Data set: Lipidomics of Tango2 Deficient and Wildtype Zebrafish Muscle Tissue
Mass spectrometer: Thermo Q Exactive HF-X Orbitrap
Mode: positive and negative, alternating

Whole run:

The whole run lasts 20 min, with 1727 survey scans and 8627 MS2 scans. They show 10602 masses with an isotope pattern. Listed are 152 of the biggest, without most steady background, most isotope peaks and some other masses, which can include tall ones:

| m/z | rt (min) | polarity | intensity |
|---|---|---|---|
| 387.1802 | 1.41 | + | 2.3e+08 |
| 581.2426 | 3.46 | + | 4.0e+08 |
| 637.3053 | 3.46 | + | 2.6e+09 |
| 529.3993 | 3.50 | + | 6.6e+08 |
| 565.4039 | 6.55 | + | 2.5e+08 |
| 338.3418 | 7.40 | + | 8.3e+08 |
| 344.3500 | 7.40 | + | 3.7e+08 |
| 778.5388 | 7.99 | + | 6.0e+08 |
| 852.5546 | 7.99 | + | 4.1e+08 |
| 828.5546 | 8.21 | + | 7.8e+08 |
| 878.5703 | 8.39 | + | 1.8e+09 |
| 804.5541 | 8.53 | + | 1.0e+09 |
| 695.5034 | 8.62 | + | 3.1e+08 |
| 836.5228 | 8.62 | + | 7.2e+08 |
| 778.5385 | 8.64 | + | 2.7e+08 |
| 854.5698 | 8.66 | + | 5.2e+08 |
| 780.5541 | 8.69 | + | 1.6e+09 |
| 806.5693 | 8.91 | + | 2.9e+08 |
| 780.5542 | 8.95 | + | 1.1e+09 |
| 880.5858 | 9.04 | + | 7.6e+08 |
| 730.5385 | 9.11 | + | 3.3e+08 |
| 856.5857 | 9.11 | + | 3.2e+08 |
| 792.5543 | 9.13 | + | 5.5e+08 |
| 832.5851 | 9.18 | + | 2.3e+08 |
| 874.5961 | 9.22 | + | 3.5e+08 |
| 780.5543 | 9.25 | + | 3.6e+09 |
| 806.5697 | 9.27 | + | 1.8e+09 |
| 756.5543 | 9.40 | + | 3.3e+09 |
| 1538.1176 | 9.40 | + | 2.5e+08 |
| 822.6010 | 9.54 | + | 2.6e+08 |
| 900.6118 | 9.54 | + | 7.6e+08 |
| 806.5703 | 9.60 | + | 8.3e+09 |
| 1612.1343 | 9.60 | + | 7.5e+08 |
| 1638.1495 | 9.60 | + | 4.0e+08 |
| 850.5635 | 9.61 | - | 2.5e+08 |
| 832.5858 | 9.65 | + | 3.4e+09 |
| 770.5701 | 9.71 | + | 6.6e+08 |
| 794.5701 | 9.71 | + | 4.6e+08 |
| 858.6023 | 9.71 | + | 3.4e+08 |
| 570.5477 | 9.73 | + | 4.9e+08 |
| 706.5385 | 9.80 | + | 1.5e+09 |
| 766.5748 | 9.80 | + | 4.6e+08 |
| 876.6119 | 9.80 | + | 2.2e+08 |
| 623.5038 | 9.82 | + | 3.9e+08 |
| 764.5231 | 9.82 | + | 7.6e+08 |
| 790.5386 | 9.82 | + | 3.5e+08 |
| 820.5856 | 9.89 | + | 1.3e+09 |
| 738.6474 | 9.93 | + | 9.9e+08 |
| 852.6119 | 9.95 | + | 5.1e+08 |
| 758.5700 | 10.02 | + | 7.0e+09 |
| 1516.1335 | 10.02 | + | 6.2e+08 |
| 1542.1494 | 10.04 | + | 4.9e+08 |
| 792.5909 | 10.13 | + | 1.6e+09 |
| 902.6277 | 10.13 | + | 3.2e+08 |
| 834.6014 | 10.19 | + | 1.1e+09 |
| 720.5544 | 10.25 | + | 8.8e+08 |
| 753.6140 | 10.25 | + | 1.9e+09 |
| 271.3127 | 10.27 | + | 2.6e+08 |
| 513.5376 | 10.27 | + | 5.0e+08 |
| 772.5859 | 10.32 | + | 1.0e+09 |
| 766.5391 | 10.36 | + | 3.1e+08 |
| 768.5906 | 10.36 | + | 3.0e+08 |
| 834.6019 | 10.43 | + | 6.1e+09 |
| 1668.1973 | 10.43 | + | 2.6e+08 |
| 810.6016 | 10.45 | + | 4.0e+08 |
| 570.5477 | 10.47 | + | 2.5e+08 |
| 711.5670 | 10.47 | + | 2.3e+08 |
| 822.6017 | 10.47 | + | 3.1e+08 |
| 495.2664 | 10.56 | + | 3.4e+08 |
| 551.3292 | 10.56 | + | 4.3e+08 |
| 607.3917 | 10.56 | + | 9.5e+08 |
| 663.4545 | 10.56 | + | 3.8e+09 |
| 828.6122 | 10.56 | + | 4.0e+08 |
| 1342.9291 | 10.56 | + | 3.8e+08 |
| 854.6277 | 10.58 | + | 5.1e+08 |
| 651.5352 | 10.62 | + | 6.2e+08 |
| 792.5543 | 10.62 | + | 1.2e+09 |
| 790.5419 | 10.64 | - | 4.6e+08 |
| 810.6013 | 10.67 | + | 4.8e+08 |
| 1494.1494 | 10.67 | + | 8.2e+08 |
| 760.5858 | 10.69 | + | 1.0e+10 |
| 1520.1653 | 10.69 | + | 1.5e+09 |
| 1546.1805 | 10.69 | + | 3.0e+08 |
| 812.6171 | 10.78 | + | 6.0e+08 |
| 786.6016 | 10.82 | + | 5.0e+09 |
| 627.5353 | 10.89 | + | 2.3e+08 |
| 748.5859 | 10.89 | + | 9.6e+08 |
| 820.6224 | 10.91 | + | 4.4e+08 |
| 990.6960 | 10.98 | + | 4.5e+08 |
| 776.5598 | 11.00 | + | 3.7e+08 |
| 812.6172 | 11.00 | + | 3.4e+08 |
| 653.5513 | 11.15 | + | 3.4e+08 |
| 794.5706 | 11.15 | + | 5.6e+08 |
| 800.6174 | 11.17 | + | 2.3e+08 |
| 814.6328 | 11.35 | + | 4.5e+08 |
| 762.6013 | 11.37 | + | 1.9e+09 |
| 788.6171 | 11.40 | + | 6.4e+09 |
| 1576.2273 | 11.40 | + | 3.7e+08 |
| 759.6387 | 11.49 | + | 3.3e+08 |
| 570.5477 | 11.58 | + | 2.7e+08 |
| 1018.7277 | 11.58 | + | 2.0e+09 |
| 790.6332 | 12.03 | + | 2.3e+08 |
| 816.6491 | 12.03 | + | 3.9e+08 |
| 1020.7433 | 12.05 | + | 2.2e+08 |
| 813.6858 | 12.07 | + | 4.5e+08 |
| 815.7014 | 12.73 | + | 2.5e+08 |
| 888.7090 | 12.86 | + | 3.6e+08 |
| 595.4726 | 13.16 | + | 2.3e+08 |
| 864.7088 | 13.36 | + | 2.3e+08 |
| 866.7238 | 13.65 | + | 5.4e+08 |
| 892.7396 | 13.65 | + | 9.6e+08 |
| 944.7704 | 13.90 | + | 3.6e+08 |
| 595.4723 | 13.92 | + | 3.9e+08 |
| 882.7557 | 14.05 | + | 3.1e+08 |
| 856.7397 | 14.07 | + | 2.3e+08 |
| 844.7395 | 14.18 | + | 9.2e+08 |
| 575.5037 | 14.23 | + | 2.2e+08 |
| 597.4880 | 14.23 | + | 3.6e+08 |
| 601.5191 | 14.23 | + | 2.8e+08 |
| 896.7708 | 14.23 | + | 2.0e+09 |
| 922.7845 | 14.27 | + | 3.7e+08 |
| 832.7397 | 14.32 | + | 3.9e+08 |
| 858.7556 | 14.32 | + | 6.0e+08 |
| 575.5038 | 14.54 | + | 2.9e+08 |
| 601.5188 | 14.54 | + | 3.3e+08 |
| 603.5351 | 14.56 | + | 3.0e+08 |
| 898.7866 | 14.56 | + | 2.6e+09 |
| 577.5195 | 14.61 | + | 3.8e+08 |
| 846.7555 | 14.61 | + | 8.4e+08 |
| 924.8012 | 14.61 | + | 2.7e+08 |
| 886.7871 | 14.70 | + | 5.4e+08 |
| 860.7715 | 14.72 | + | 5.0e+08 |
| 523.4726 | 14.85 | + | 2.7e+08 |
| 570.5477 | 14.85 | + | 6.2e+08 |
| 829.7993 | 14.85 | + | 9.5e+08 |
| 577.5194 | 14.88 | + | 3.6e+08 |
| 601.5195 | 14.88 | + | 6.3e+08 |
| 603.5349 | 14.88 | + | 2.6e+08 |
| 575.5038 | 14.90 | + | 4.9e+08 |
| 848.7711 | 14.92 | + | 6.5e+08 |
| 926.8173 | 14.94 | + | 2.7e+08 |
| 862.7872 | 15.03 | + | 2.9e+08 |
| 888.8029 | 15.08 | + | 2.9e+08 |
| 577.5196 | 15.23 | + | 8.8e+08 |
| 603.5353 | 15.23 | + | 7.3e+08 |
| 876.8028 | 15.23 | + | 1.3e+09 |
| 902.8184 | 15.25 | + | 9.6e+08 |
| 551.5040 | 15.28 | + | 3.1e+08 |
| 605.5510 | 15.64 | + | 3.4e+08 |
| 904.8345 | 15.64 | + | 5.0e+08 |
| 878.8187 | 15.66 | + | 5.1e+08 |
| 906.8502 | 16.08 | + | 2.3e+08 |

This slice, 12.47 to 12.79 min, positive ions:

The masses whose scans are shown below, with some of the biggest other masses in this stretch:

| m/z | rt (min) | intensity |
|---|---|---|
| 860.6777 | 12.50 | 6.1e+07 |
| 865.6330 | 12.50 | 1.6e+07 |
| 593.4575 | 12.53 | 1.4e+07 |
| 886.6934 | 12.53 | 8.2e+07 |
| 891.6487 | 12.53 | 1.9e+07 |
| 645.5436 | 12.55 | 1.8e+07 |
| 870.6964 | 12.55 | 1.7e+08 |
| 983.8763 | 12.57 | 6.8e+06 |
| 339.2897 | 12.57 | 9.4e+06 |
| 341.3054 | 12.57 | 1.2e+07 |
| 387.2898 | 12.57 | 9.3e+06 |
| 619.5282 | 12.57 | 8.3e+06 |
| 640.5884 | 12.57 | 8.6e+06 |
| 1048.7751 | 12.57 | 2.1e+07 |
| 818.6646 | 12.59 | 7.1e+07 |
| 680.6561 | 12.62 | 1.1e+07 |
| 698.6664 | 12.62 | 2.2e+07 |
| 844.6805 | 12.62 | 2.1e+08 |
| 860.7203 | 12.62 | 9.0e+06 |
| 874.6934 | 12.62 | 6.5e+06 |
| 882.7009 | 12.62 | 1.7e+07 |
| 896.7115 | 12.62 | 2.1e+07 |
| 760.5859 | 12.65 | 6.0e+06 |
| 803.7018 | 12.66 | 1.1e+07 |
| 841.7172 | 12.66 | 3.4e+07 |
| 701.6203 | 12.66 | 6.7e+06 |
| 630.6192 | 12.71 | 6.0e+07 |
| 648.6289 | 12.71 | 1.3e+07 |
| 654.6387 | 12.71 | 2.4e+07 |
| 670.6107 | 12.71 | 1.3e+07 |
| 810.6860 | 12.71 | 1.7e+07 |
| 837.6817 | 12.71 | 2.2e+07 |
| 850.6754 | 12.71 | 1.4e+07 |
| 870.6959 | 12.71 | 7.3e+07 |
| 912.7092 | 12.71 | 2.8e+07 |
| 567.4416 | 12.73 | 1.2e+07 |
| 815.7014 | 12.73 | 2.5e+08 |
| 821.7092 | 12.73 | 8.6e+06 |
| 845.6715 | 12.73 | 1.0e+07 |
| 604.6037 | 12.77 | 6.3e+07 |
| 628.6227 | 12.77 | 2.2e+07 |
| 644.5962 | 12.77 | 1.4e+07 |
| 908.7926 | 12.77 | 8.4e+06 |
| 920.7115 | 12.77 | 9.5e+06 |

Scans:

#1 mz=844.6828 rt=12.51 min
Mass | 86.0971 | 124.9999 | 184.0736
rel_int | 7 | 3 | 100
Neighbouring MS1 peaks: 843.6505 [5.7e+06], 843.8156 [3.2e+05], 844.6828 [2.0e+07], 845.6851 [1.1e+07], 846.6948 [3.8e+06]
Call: Likely formula C48H94NO8P ([M+H]+, ion C48H95NO8P+). Class: Glycerophospholipids.
Annotated peaks: 86.0971 C5H12N+; 184.0736 C5H15NO4P+

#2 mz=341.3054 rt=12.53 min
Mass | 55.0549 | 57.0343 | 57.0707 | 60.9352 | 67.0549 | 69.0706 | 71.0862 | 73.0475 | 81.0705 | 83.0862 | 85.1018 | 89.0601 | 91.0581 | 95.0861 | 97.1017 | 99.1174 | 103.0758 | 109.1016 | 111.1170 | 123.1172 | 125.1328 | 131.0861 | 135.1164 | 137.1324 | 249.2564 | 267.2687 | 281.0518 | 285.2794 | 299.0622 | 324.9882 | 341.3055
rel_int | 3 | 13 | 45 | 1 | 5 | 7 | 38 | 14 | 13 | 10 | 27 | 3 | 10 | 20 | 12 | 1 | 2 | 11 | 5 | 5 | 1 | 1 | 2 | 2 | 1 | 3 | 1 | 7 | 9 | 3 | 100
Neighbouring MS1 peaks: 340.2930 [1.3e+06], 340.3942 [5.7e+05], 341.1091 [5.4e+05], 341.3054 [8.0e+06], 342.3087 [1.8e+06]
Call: The ion is C21H41O3+. Class: Glycerolipids.
Annotated peaks: 55.0549 C4H7+; 57.0343 C3H5O+; 57.0707 C4H9+; 67.0549 C5H7+; 69.0706 C5H9+; 71.0862 C5H11+; 81.0705 C6H9+; 83.0862 C6H11+; 85.1018 C6H13+; 95.0861 C7H11+; 97.1017 C7H13+; 103.0758 C5H11O2+; 109.1016 C8H13+; 111.1170 C8H15+; 123.1172 C9H15+; 137.1324 C10H17+; 267.2687 C18H35O+ (C3H6O2 lost); 285.2794 C18H37O2+ (C3H4O lost); 341.3055 C21H41O3+ (precursor)

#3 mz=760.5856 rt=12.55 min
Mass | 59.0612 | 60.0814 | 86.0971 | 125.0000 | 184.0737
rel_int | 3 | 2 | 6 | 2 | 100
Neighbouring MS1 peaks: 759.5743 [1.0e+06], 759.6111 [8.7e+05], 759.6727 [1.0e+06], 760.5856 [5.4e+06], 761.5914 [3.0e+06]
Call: PC 34:1, C42H82NO8P, [M+H]+; phosphatidylcholine by its class-specific fragments. Sum composition; the individual chains are not resolved.
Annotated peaks: 86.0971 C5H12N+; 184.0737 C5H15NO4P+

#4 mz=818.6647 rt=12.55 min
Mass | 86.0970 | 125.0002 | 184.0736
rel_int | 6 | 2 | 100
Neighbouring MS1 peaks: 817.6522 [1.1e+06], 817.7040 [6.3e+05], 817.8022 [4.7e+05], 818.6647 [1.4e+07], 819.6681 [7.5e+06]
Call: Likely formula C46H92NO8P ([M+H]+, ion C46H93NO8P+). Class: Glycerophospholipids.
Annotated peaks: 86.0970 C5H12N+; 184.0736 C5H15NO4P+

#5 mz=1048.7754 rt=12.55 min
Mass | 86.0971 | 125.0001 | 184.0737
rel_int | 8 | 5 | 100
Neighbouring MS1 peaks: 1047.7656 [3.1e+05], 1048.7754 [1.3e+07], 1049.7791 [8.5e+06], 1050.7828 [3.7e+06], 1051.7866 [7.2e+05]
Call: Likely formula C64H106NO8P ([M+H]+, ion C64H107NO8P+). Class: Glycerophospholipids.
Annotated peaks: 86.0971 C5H12N+; 125.0001 C2H6O4P+; 184.0737 C5H15NO4P+

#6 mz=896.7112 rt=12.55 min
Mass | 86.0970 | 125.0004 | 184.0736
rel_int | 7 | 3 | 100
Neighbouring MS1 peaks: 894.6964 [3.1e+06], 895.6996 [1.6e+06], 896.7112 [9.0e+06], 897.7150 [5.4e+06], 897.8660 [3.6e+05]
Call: Probably PC 44:3, C52H98NO8P, as [M+H]+.
Annotated peaks: 86.0970 C5H12N+; 184.0736 C5H15NO4P+

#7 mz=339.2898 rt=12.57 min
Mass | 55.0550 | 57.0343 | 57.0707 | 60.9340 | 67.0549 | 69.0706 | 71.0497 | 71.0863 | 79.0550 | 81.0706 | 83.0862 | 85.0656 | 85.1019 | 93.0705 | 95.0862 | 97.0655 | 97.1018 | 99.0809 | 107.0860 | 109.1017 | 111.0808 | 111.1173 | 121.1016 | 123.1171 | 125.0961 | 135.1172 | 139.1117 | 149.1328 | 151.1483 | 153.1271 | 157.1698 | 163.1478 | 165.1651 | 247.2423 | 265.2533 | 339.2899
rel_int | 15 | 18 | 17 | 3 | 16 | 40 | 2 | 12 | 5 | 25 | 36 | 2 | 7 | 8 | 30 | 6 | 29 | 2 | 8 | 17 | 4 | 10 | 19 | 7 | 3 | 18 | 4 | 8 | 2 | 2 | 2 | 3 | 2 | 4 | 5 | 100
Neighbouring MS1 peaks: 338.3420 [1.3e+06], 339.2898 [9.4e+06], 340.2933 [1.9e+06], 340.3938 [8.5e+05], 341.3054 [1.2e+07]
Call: The ion is C21H39O3+. Class: Glycerolipids. Possibly formed in the source.
Annotated peaks: 55.0550 C4H7+; 57.0343 C3H5O+; 57.0707 C4H9+; 67.0549 C5H7+; 69.0706 C5H9+; 71.0497 C4H7O+; 71.0863 C5H11+; 79.0550 C6H7+; 81.0706 C6H9+; 83.0862 C6H11+; 85.0656 C5H9O+; 85.1019 C6H13+; 93.0705 C7H9+; 95.0862 C7H11+; 97.0655 C6H9O+; 97.1018 C7H13+; 99.0809 C6H11O+; 107.0860 C8H11+; 109.1017 C8H13+; 111.0808 C7H11O+; 111.1173 C8H15+; 121.1016 C9H13+; 123.1171 C9H15+; 125.0961 C8H13O+; 135.1172 C10H15+; 139.1117 C9H15O+; 149.1328 C11H17+; 151.1483 C11H19+; 153.1271 C10H17O+; 163.1478 C12H19+; 165.1651 C12H21+; 247.2423 C18H31+ (C3H8O3 lost); 265.2533 C18H33O+ (C3H6O2 lost); 339.2899 C21H39O3+ (precursor)

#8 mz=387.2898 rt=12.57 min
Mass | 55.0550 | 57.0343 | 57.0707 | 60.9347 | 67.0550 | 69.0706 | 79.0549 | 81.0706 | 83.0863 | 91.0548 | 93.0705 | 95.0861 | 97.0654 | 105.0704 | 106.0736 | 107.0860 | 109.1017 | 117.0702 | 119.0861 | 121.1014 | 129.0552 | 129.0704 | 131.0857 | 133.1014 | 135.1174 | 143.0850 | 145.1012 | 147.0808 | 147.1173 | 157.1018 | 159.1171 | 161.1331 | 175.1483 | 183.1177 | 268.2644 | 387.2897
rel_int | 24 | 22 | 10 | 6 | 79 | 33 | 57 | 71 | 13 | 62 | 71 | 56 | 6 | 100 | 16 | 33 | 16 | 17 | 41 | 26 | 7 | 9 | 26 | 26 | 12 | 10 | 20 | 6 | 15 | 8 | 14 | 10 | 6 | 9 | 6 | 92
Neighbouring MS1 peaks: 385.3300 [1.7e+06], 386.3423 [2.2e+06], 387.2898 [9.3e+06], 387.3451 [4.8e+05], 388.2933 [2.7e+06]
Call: The ion is C25H39O3+.
Annotated peaks: 55.0550 C4H7+; 57.0343 C3H5O+; 57.0707 C4H9+; 67.0550 C5H7+; 69.0706 C5H9+; 79.0549 C6H7+; 81.0706 C6H9+; 83.0863 C6H11+; 91.0548 C7H7+; 93.0705 C7H9+; 95.0861 C7H11+; 97.0654 C6H9O+; 105.0704 C8H9+; 107.0860 C8H11+; 109.1017 C8H13+; 117.0702 C9H9+; 119.0861 C9H11+; 121.1014 C9H13+; 129.0552 C6H9O3+; 129.0704 C10H9+; 131.0857 C10H11+; 133.1014 C10H13+; 135.1174 C10H15+; 145.1012 C11H13+; 147.0808 C10H11O+; 147.1173 C11H15+; 157.1018 C12H13+; 159.1171 C12H15+; 161.1331 C12H17+; 175.1483 C13H19+; 183.1177 C14H15+; 387.2897 C25H39O3+ (precursor)

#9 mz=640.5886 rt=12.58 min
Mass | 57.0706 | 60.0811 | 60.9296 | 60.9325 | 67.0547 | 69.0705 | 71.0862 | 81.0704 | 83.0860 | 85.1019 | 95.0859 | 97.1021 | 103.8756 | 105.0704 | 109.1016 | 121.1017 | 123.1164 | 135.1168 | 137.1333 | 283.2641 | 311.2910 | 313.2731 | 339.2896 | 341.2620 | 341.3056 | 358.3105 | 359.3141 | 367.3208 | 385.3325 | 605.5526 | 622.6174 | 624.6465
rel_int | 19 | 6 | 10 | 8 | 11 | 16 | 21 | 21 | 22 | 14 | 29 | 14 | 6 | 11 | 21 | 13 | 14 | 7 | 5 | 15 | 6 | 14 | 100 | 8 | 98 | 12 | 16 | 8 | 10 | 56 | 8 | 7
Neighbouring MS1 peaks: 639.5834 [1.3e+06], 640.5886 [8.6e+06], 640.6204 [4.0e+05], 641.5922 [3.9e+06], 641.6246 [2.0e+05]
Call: Lipid: DG 18:0_18:1 (C39H74O5, [M+NH4]+). Double-bond positions are not determined.
Annotated peaks: 57.0706 C4H9+; 67.0547 C5H7+; 69.0705 C5H9+; 71.0862 C5H11+; 81.0704 C6H9+; 83.0860 C6H11+; 85.1019 C6H13+; 95.0859 C7H11+; 97.1021 C7H13+; 105.0704 C8H9+; 109.1016 C8H13+; 121.1017 C9H13+; 123.1164 C9H15+; 135.1168 C10H15+; 137.1333 C10H17+; 283.2641 C18H35O2+; 339.2896 C21H39O3+; 341.3056 C21H41O3+; 367.3208 C23H43O3+; 385.3325 C23H45O4+; 605.5526 C39H73O4+ (H2O + NH3 lost)

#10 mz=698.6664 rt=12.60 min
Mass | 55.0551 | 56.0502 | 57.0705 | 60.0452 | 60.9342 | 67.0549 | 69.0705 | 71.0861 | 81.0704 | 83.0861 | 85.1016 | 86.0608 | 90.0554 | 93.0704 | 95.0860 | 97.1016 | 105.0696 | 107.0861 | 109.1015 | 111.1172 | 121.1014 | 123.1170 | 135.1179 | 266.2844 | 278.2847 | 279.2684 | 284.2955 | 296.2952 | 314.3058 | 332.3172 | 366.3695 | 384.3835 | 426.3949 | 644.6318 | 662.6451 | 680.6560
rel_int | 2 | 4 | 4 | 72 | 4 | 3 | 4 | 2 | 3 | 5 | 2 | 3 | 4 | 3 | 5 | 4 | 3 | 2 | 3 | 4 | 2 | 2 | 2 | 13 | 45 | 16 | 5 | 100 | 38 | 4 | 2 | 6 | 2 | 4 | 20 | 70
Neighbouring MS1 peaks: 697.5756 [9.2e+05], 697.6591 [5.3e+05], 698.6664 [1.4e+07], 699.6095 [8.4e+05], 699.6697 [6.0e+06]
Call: Likely formula C43H87NO5 ([M+H]+, ion C43H88NO5+). Class: Sphingolipids.
Annotated peaks: 60.0452 C2H6NO+; 69.0705 C5H9+; 83.0861 C6H11+; 95.0860 C7H11+; 97.1016 C7H13+; 111.1172 C8H15+; 266.2844 C18H36N+; 278.2847 C19H36N+; 279.2684 C19H35O+; 284.2955 C18H38NO+; 296.2952 C19H38NO+; 314.3058 C19H40NO2+; 384.3835 C24H50NO2+; 662.6451 C43H84NO3+ (2 H2O lost); 680.6560 C43H86NO4+ (H2O lost)

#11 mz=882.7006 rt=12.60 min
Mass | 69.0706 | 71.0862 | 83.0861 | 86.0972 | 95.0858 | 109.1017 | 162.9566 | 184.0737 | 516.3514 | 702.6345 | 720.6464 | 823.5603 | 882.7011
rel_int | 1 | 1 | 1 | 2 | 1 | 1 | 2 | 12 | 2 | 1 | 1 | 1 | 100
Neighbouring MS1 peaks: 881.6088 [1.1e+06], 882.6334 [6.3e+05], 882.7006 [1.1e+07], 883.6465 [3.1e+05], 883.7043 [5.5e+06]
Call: Level 4: C51H97NO8P+.
Annotated peaks: 69.0706 C5H9+; 71.0862 C5H11+; 83.0861 C6H11+; 86.0972 C5H12N+; 95.0858 C7H11+; 109.1017 C8H13+; 184.0737 C5H15NO4P+; 720.6464 C45H87NO3P+; 882.7011 C51H97NO8P+ (precursor)

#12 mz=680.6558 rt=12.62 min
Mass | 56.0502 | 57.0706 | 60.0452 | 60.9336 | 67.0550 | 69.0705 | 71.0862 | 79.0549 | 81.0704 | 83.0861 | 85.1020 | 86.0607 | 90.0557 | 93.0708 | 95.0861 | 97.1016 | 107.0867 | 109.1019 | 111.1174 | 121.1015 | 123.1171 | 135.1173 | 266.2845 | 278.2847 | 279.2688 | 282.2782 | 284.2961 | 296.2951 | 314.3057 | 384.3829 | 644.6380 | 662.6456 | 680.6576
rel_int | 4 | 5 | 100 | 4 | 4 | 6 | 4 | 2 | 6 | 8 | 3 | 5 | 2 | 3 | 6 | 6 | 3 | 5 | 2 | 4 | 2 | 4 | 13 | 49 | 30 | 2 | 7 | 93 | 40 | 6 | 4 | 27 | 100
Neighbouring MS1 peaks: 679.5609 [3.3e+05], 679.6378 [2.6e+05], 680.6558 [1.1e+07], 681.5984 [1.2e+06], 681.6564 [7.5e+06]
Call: Elutes with scan 10, and together they fit one molecule, C43H87NO5, as [M+H]+ there and [M+H-H2O]+ here. That would make the ion C43H86NO4+.
Annotated peaks: 56.0502 C3H6N+; 57.0706 C4H9+; 60.0452 C2H6NO+; 69.0705 C5H9+; 71.0862 C5H11+; 81.0704 C6H9+; 83.0861 C6H11+; 86.0607 C4H8NO+; 95.0861 C7H11+; 97.1016 C7H13+; 109.1019 C8H13+; 135.1173 C10H15+; 266.2845 C18H36N+; 278.2847 C19H36N+; 279.2688 C19H35O+; 284.2961 C18H38NO+; 296.2951 C19H38NO+; 314.3057 C19H40NO2+; 662.6456 C43H84NO3+ (H2O lost); 680.6576 C43H86NO4+ (precursor)

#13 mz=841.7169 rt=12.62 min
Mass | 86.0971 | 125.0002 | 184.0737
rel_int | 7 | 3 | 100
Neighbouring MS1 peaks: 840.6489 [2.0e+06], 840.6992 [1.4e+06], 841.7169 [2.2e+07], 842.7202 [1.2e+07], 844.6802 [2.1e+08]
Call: sphingomyelin; SM 44:2;O2; C49H97N2O6P; [M+H]+. Only the total of carbons and double bonds is known.
Annotated peaks: 86.0971 C5H12N+; 184.0737 C5H15NO4P+

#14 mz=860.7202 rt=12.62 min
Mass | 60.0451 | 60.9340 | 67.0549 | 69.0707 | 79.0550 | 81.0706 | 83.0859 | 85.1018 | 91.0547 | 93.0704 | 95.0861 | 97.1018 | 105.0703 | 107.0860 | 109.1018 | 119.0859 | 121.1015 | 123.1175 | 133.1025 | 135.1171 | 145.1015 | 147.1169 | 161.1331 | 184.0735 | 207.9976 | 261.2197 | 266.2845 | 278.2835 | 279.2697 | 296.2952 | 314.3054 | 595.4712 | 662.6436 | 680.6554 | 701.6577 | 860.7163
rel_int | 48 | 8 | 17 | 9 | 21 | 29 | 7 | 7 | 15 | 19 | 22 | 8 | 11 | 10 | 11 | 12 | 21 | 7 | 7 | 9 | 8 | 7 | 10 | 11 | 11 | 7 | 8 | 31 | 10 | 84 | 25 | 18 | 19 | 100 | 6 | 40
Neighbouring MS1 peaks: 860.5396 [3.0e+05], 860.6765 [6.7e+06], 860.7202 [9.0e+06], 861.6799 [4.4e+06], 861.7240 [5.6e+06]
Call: Likely formula C49H97NO10 ([M+H]+, ion C49H98NO10+). Class: Sphingolipids.
Annotated peaks: 60.0451 C2H6NO+; 67.0549 C5H7+; 69.0707 C5H9+; 79.0550 C6H7+; 81.0706 C6H9+; 83.0859 C6H11+; 85.1018 C6H13+; 91.0547 C7H7+; 93.0704 C7H9+; 95.0861 C7H11+; 97.1018 C7H13+; 105.0703 C8H9+; 107.0860 C8H11+; 109.1018 C8H13+; 119.0859 C9H11+; 121.1015 C9H13+; 123.1175 C9H15+; 133.1025 C10H13+; 135.1171 C10H15+; 145.1015 C11H13+; 147.1169 C11H15+; 161.1331 C12H17+; 266.2845 C18H36N+; 279.2697 C19H35O+; 296.2952 C19H38NO+; 314.3054 C19H40NO2+; 680.6554 C43H86NO4+; 860.7163 C49H98NO10+ (precursor)

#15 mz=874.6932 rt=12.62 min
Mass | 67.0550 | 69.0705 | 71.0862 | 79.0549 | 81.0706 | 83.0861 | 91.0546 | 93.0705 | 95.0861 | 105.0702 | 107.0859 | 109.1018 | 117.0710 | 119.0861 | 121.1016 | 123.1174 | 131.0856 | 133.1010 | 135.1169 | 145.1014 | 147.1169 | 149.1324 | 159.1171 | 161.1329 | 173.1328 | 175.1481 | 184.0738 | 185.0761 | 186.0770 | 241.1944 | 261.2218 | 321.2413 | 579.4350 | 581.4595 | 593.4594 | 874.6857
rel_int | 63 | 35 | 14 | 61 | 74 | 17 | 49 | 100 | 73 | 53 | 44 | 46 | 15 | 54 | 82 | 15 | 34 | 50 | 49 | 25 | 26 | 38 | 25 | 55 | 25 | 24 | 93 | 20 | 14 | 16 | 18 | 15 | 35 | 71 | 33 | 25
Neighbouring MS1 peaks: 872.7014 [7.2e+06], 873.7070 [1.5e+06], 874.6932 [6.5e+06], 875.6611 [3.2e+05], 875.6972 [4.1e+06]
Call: Low-mass fragments fit 173.1328 C13H17+, 161.1329 C12H17+, 159.1171 C12H15+, 149.1324 C11H17+, 147.1169 C11H15+, 145.1014 C11H13+, 135.1169 C10H15+, 133.1010 C10H13+, 131.0856 C10H11+, 123.1174 C9H15+, 121.1016 C9H13+, 119.0861 C9H11+, 117.0710 C9H9+, 109.1018 C8H13+, 107.0859 C8H11+, 105.0702 C8H9+, 95.0861 C7H11+, 93.0705 C7H9+, 91.0546 C7H7+, 83.0861 C6H11+, 81.0706 C6H9+, 79.0549 C6H7+, 71.0862 C5H11+, 69.0705 C5H9+, 67.0550 C5H7+.

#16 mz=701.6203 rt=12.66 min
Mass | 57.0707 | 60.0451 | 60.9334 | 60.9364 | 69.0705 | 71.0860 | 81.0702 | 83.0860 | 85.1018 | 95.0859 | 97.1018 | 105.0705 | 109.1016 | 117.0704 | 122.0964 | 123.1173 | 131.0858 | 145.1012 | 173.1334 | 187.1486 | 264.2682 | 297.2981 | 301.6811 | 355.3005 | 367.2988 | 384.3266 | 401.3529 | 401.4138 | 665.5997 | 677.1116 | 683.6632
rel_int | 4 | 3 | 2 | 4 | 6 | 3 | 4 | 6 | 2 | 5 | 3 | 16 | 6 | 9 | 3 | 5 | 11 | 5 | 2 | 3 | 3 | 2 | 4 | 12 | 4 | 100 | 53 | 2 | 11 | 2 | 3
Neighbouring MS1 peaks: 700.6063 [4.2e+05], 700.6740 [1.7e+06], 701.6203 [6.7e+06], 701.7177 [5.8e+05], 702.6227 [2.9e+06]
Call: Tentative composition C44H81N2O4+. Class: Fatty Acyls.
Annotated peaks: 57.0707 C4H9+; 69.0705 C5H9+; 83.0860 C6H11+; 95.0859 C7H11+; 105.0705 C8H9+; 109.1016 C8H13+; 117.0704 C9H9+; 123.1173 C9H15+; 131.0858 C10H11+; 145.1012 C11H13+; 355.3005 C25H39O+; 384.3266 C26H42NO+; 401.3529 C26H45N2O+; 665.5997 C44H77N2O2+ (2 H2O lost)
Candidates for C44H80N2O4 [M+H]+, with the chance of each: CCCCCCC(O)CCCCCCCCCCC(=O)NCc1cccc(CNC(=O)CCCCCCCCCCC(O)CCCCCC)c1: 0.32; none of these: 0.68

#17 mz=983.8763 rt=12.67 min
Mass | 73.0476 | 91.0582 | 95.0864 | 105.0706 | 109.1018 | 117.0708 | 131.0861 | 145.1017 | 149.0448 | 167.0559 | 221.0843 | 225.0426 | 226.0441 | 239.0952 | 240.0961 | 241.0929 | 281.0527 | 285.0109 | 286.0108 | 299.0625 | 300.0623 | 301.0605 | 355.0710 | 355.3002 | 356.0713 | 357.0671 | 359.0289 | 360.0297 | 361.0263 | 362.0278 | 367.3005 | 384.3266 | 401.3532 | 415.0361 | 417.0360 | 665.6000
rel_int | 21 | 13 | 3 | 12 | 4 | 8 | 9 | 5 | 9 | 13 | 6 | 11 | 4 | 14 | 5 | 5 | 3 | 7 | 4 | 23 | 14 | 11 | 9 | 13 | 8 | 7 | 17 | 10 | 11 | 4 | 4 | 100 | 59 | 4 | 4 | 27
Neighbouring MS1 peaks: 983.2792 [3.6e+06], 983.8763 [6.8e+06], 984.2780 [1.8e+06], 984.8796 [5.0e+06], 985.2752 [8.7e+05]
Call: Low-mass fragments fit 145.1017 C11H13+, 131.0861 C10H11+, 117.0708 C9H9+, 105.0706 C8H9+.

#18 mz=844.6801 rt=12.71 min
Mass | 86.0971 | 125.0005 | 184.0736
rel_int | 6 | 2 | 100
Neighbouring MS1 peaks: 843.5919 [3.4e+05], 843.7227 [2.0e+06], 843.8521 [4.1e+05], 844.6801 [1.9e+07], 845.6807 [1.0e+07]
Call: phosphatidylcholine; PC 40:1; C48H94NO8P; [M+H]+.
Annotated peaks: 86.0971 C5H12N+; 184.0736 C5H15NO4P+

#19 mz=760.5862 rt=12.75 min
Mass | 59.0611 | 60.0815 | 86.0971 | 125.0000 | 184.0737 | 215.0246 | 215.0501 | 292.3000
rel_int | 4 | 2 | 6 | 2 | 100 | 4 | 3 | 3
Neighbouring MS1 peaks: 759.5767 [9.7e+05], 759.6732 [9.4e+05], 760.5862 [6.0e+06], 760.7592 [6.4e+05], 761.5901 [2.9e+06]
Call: PC 34:1, C42H82NO8P, [M+H]+; phosphatidylcholine by its class-specific fragments.
Annotated peaks: 86.0971 C5H12N+; 184.0737 C5H15NO4P+

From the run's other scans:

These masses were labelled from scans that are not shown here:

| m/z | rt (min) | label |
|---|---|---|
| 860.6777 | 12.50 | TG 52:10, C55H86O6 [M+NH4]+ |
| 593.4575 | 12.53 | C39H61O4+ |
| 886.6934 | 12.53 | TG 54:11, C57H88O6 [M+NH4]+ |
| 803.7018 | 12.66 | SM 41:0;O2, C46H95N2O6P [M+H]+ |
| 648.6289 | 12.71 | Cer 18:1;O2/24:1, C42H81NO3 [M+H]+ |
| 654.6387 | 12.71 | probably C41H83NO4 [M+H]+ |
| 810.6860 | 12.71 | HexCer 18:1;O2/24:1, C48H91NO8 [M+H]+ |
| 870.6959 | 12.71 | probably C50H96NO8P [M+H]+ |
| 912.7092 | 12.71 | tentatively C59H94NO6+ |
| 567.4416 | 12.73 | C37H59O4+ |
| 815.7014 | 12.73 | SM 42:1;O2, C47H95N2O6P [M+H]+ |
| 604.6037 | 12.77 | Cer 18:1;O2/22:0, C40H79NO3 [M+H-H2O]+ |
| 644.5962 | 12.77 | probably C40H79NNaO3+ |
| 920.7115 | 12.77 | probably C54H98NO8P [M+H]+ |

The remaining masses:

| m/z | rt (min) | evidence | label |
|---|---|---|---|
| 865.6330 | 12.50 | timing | probably [M+Na]+ of the molecule that gives 860.6777 (TG 52:10) |
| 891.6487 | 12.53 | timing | probably [M+Na]+ of the molecule that gives 886.6934 (TG 54:11) |
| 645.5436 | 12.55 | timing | probably [M+Na]+ of the molecule that gives 640.5884 (DG 18:0_18:1) |
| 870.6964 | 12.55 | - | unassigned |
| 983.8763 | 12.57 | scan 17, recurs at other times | unassigned (perhaps background, or a peak's tail) |
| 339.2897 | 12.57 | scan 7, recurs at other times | C21H39O3+ (perhaps background, or a peak's tail) |
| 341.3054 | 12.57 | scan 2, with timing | C21H41O3+, probably an in-source fragment of the molecule that gives 640.5884 (DG 18:0_18:1) |
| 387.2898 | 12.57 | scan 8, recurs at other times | C25H39O3+ (perhaps background, or a peak's tail) |
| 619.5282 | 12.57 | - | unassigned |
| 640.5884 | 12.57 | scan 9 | DG 18:0_18:1, C39H74O5 [M+NH4]+ |
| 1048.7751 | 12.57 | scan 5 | probably C64H106NO8P [M+H]+ |
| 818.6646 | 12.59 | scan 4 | probably C46H92NO8P [M+H]+ |
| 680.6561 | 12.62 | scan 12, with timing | probably [M+H-H2O]+ of the molecule that gives 698.6664 (C43H87NO5) |
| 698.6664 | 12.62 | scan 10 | probably C43H87NO5 [M+H]+ |
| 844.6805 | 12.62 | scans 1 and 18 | PC 40:1, C48H94NO8P [M+H]+ |
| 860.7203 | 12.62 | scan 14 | probably C49H97NO10 [M+H]+ |
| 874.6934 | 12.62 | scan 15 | unassigned |
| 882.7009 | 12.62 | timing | probably [M+Na]+ of the molecule that gives 860.7203 (C49H97NO10) |
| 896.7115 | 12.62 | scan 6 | likely PC 44:3, C52H98NO8P [M+H]+ |
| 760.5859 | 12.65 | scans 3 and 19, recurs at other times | PC 34:1, C42H82NO8P [M+H]+ (perhaps background, or a peak's tail) |
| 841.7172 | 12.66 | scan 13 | SM 44:2;O2, C49H97N2O6P [M+H]+ |
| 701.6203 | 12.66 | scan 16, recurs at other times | tentatively C44H81N2O4+ (perhaps background, or a peak's tail) |
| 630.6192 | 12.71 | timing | probably [M+H-H2O]+ of the molecule that gives 648.6289 (Cer 18:1;O2/24:1) |
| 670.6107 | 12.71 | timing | probably [M+Na]+ of the molecule that gives 648.6289 (Cer 18:1;O2/24:1) |
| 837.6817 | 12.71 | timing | probably [M+Na]+ of the molecule that gives 815.7014 (SM 42:1;O2) |
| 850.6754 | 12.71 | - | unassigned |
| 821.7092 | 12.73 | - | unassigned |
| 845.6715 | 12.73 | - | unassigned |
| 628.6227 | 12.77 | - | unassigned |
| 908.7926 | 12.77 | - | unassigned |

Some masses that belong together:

- At 12.50 min, 2 masses probably come from one molecule, TG 52:10 (C55H86O6): 860.6777 [M+NH4]+ and 865.6330 [M+Na]+.
- At 12.53 min, 2 masses probably come from one molecule, TG 54:11 (C57H88O6): 886.6934 [M+NH4]+ and 891.6487 [M+Na]+.
- At 12.57 min, 3 masses probably come from one molecule, DG 18:0_18:1 (C39H74O5): 640.5884 [M+NH4]+, 645.5436 [M+Na]+ and 341.3054 fragment.
- At 12.62 min, 2 masses probably come from one molecule, C43H87NO5: 698.6664 [M+H]+ and 680.6561 [M+H-H2O]+.
- At 12.62 min, 2 masses probably come from one molecule, C49H97NO10: 860.7203 [M+H]+ and 882.7009 [M+Na]+.
- At 12.71 min, 3 masses probably come from one molecule, Cer 18:1;O2/24:1 (C42H81NO3): 648.6289 [M+H]+, 670.6107 [M+Na]+ and 630.6192 [M+H-H2O]+.
- At 12.73 min, 2 masses probably come from one molecule, SM 42:1;O2 (C47H95N2O6P): 815.7014 [M+H]+ and 837.6817 [M+Na]+.